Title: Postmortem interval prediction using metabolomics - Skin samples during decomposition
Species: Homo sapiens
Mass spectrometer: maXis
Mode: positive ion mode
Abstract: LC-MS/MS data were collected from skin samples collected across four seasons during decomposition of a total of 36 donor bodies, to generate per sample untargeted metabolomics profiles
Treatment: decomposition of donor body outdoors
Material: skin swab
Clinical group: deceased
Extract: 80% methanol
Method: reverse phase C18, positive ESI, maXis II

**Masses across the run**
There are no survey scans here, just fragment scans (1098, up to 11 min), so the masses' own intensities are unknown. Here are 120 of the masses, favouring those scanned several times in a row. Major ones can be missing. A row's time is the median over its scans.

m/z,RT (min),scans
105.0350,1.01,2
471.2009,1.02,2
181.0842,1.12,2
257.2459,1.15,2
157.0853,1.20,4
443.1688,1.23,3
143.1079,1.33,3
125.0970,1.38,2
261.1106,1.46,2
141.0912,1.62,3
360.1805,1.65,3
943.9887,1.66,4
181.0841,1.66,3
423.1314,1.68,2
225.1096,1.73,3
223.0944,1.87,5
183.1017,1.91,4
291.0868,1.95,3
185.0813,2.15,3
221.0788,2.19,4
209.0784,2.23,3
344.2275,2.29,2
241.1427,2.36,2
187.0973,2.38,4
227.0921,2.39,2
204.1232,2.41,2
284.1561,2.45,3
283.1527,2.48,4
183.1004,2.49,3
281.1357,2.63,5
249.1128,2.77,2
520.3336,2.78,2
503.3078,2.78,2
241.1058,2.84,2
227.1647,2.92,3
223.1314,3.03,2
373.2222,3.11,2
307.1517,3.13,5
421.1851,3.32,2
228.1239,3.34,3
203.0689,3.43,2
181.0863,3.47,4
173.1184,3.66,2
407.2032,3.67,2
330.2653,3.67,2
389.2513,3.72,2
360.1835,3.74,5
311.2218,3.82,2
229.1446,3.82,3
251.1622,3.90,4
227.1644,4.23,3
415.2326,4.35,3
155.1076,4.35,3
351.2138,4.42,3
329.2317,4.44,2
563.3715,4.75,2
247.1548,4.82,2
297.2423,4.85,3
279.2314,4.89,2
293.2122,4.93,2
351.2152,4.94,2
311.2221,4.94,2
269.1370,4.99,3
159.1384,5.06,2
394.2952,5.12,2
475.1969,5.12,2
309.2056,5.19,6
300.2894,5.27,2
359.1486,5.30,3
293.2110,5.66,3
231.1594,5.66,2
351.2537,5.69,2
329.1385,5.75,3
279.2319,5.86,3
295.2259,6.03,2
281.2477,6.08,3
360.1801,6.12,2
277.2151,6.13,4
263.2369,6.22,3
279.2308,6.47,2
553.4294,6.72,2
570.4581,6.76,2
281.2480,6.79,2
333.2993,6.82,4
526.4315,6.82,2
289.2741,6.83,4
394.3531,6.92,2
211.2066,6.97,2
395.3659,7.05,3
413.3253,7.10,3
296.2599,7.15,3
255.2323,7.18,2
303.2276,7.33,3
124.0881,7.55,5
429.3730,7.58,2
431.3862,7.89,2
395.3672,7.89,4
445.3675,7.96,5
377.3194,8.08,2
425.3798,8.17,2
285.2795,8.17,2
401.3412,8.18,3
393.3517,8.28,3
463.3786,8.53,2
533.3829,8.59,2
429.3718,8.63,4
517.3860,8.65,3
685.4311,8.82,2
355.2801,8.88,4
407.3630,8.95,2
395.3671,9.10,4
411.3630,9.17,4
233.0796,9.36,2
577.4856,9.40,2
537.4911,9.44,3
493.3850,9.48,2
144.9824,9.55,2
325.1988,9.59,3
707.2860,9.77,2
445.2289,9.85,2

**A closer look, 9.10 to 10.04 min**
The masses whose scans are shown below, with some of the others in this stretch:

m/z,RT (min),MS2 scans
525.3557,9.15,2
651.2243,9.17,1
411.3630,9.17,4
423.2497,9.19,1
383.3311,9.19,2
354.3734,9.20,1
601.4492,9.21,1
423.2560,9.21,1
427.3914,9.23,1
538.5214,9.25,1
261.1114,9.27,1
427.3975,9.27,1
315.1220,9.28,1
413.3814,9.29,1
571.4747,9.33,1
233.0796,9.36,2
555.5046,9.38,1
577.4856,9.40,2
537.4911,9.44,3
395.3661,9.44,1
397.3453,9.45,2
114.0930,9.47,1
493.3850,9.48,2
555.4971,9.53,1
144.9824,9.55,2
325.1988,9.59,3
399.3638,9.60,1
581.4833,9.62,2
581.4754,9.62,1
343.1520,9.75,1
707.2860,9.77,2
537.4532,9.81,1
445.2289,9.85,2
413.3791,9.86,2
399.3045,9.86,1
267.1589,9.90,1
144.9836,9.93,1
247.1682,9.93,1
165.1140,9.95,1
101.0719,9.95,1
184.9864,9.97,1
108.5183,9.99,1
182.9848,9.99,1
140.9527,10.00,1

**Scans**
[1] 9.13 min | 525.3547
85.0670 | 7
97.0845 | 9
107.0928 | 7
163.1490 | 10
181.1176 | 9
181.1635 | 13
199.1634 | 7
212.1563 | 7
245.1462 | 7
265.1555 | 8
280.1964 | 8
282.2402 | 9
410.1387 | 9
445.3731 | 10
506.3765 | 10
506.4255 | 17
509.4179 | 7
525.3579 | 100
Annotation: Fragments with one fitting formula: 163.1490 C12H19+.

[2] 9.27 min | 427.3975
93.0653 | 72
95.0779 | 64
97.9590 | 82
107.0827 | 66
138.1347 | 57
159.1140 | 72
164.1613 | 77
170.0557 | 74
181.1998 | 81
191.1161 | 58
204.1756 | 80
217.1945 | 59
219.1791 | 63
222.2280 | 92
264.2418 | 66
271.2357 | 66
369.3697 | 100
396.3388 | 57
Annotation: Best ion formula, uncertain: C30H51O+. This scan alone may not settle the call. Some main peaks are unassigned, so the spectrum may be mixed.

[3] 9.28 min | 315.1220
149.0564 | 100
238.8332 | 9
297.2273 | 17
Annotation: Tentatively 2-[2-(2-prop-2-ynoxyethoxy)ethoxy]ethyl benzoate, C#CCOCCOCCOCCOC(=O)c1ccccc1 or a related isomer (C16H20O5, [M+Na]+). This scan alone may not settle the call. Estimated probability 0.50.
Chance of each structure for C16H20O5 [M+Na]+:
2-[2-(2-prop-2-ynoxyethoxy)ethoxy]ethyl benzoate, C#CCOCCOCCOCCOC(=O)c1ccccc1: 31%
something else: 69%
Fragment ions:
149.0564: C7H10NaO2+

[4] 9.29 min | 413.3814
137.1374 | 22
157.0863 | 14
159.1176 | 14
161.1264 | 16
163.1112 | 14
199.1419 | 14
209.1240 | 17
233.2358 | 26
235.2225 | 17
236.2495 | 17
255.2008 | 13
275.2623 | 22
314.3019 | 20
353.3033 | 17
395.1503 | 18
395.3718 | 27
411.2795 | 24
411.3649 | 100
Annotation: Best ion formula, uncertain: C29H49O+. This scan alone may not settle the call.

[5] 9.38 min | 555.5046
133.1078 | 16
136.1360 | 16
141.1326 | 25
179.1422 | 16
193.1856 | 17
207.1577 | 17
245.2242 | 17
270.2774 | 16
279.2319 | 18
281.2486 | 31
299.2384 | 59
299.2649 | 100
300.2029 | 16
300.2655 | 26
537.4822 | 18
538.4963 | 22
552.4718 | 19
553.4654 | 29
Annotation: Not annotated.

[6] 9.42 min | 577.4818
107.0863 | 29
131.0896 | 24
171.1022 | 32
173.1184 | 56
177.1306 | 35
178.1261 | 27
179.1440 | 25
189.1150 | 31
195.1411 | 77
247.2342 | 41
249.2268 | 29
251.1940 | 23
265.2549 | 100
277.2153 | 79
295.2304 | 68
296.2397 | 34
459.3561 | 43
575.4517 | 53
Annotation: Best ion formula, uncertain: C36H65O5+. This scan alone may not settle the call. Some main peaks are unassigned, so the spectrum may be mixed.

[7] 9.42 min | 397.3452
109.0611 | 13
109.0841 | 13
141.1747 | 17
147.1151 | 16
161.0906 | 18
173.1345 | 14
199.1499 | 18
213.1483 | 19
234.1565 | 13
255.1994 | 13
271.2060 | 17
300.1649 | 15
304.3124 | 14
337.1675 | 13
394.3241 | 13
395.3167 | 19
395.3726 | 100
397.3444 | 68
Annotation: Best ion formula, uncertain: C28H45O+. This scan alone may not settle the call. Some main peaks are unassigned, so the spectrum may be mixed.

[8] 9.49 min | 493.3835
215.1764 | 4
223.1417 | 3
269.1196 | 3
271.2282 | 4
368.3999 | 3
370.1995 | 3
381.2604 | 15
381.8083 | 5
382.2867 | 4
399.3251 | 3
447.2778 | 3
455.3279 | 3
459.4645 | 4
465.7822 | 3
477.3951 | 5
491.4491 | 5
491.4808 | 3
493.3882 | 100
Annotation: Best ion formula, uncertain: C28H54NaO5+. This scan alone may not settle the call.

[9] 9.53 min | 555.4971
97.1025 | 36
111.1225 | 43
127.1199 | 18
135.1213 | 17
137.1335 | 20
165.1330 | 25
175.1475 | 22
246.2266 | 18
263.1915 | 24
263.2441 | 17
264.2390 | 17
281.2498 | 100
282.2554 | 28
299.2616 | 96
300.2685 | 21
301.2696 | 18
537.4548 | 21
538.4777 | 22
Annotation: Best ion formula, uncertain: C34H67O5+.

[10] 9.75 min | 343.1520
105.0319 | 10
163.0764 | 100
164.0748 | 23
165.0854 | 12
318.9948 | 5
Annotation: Tentatively Di(propylene glycol) dibenzoate, CC(COCC(C)OC(=O)c1ccccc1)OC(=O)c1ccccc1 (C20H22O5, [M+H]+). Estimated probability 0.61.
Chance of each structure for C20H22O5 [M+H]+:
Di(propylene glycol) dibenzoate, CC(COCC(C)OC(=O)c1ccccc1)OC(=O)c1ccccc1: 61%
2-(2-benzoyloxypropoxy)propyl benzoate, CC(COC(=O)c1ccccc1)OCC(C)OC(=O)c1ccccc1: 11%
3-(3-benzoyloxypropoxy)propyl benzoate, O=C(OCCCOCCCOC(=O)c1ccccc1)c1ccccc1: 10%
2-(1-benzoyloxypropan-2-yloxy)propyl benzoate, CC(COC(=O)c1ccccc1)OC(C)COC(=O)c1ccccc1: 9%
something else: 9%
Fragment ions:
163.0764: C10H11O2+
105.0319: C7H5O+

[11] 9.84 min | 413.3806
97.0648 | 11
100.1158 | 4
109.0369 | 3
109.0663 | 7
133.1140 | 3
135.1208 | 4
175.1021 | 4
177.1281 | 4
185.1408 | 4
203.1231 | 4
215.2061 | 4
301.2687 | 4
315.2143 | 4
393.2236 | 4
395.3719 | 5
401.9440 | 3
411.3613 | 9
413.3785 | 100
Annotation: Best ion formula, uncertain: C29H49O+. This scan alone may not settle the call.

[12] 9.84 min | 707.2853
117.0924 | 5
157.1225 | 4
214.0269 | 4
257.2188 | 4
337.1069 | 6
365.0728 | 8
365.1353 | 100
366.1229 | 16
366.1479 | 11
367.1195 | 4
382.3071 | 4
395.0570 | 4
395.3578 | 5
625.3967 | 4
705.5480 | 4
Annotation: Unknown.

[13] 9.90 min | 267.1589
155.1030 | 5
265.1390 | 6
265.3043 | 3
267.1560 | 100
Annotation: Composition C13H24NaO4+; not identified further. This scan alone may not settle the call.

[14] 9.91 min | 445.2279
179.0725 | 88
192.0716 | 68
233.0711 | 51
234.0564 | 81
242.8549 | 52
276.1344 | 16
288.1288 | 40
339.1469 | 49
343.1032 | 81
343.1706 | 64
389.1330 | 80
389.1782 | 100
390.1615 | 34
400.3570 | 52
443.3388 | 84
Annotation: Best ion formula, uncertain: C20H39NaO7P+. This scan alone may not settle the call.

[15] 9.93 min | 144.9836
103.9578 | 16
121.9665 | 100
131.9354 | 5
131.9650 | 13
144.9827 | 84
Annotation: Best ion formula, uncertain: C5H2N2NaS+. This scan alone may not settle the call. Some main peaks are unassigned, so the spectrum may be mixed.

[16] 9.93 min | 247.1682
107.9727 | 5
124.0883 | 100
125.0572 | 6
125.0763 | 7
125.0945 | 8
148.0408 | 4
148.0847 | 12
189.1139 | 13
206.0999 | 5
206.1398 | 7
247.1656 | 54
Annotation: Best ion formula, uncertain: C12H19N6+. This scan alone may not settle the call. Estimated probability 0.87.
Fragment ions:
247.1656: C12H19N6+ precursor
206.1398: C10H16N5+ (C2H3N lost)
189.1139: C10H13N4+ (C2H6N2 lost)
124.0883: C6H10N3+

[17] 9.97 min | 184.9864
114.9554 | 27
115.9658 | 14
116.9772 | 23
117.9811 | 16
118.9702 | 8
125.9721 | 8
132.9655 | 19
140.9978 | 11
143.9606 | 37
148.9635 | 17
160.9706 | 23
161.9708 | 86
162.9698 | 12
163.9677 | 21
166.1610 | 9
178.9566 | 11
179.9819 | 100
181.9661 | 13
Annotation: Likely inorganic or metal-containing ion. This scan alone may not settle the call. Estimated probability 0.77.

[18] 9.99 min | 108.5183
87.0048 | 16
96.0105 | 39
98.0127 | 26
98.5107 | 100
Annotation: Likely inorganic or metal-containing ion. This scan alone may not settle the call. Estimated probability 0.78.

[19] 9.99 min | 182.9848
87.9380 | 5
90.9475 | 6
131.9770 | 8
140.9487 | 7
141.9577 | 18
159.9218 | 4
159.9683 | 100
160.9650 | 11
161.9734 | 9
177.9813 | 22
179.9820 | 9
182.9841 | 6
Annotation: Likely inorganic or metal-containing ion. This scan alone may not settle the call. Estimated probability 0.78.

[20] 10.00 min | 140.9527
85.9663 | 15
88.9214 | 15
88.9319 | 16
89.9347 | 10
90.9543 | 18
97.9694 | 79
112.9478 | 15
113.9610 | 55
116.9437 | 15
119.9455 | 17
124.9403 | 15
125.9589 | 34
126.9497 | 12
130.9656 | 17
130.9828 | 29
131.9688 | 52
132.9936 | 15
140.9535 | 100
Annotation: Likely inorganic or metal-containing ion. This scan alone may not settle the call. Estimated probability 0.76.

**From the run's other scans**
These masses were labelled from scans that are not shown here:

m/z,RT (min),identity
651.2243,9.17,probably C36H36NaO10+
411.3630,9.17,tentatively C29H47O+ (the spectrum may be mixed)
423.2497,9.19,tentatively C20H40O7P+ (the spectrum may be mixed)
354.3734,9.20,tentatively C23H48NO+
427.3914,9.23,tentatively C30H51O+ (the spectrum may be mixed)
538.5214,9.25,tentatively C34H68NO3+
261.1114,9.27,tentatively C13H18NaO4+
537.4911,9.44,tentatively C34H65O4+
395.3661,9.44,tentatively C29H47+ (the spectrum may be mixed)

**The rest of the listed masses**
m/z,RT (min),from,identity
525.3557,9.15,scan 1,no label
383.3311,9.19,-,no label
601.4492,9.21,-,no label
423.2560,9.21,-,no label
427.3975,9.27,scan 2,tentatively C30H51O+ (the spectrum may be mixed)
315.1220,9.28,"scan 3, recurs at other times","tentatively 2-[2-(2-prop-2-ynoxyethoxy)ethoxy]ethyl benzoate or an isomer, C16H20O5 [M+Na]+, usually a lab contaminant (perhaps background, or a peak's tail)"
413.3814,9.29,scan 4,tentatively C29H49O+
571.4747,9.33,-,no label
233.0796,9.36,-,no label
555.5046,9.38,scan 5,no label
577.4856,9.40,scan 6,tentatively C36H65O5+ (the spectrum may be mixed)
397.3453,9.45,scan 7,tentatively C28H45O+ (the spectrum may be mixed)
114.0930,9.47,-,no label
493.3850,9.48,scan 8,tentatively C28H54NaO5+
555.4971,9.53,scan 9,tentatively C34H67O5+
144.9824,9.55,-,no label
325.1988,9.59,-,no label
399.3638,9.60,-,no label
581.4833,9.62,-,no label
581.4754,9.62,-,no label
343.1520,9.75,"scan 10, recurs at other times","tentatively Di(propylene glycol) dibenzoate, C20H22O5 [M+H]+, usually a lab contaminant (perhaps background, or a peak's tail)"
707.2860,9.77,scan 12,no label
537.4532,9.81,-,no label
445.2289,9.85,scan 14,tentatively C20H39NaO7P+
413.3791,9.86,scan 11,tentatively C29H49O+
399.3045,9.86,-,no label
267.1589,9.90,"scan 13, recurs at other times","probably C13H24NaO4+ (perhaps background, or a peak's tail)"
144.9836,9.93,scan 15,tentatively C5H2N2NaS+ (the spectrum may be mixed)
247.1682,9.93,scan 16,tentatively C12H19N6+
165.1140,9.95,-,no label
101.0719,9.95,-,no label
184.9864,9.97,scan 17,probably an inorganic or metal-containing ion
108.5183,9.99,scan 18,probably an inorganic or metal-containing ion
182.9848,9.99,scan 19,probably an inorganic or metal-containing ion
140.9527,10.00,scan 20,probably an inorganic or metal-containing ion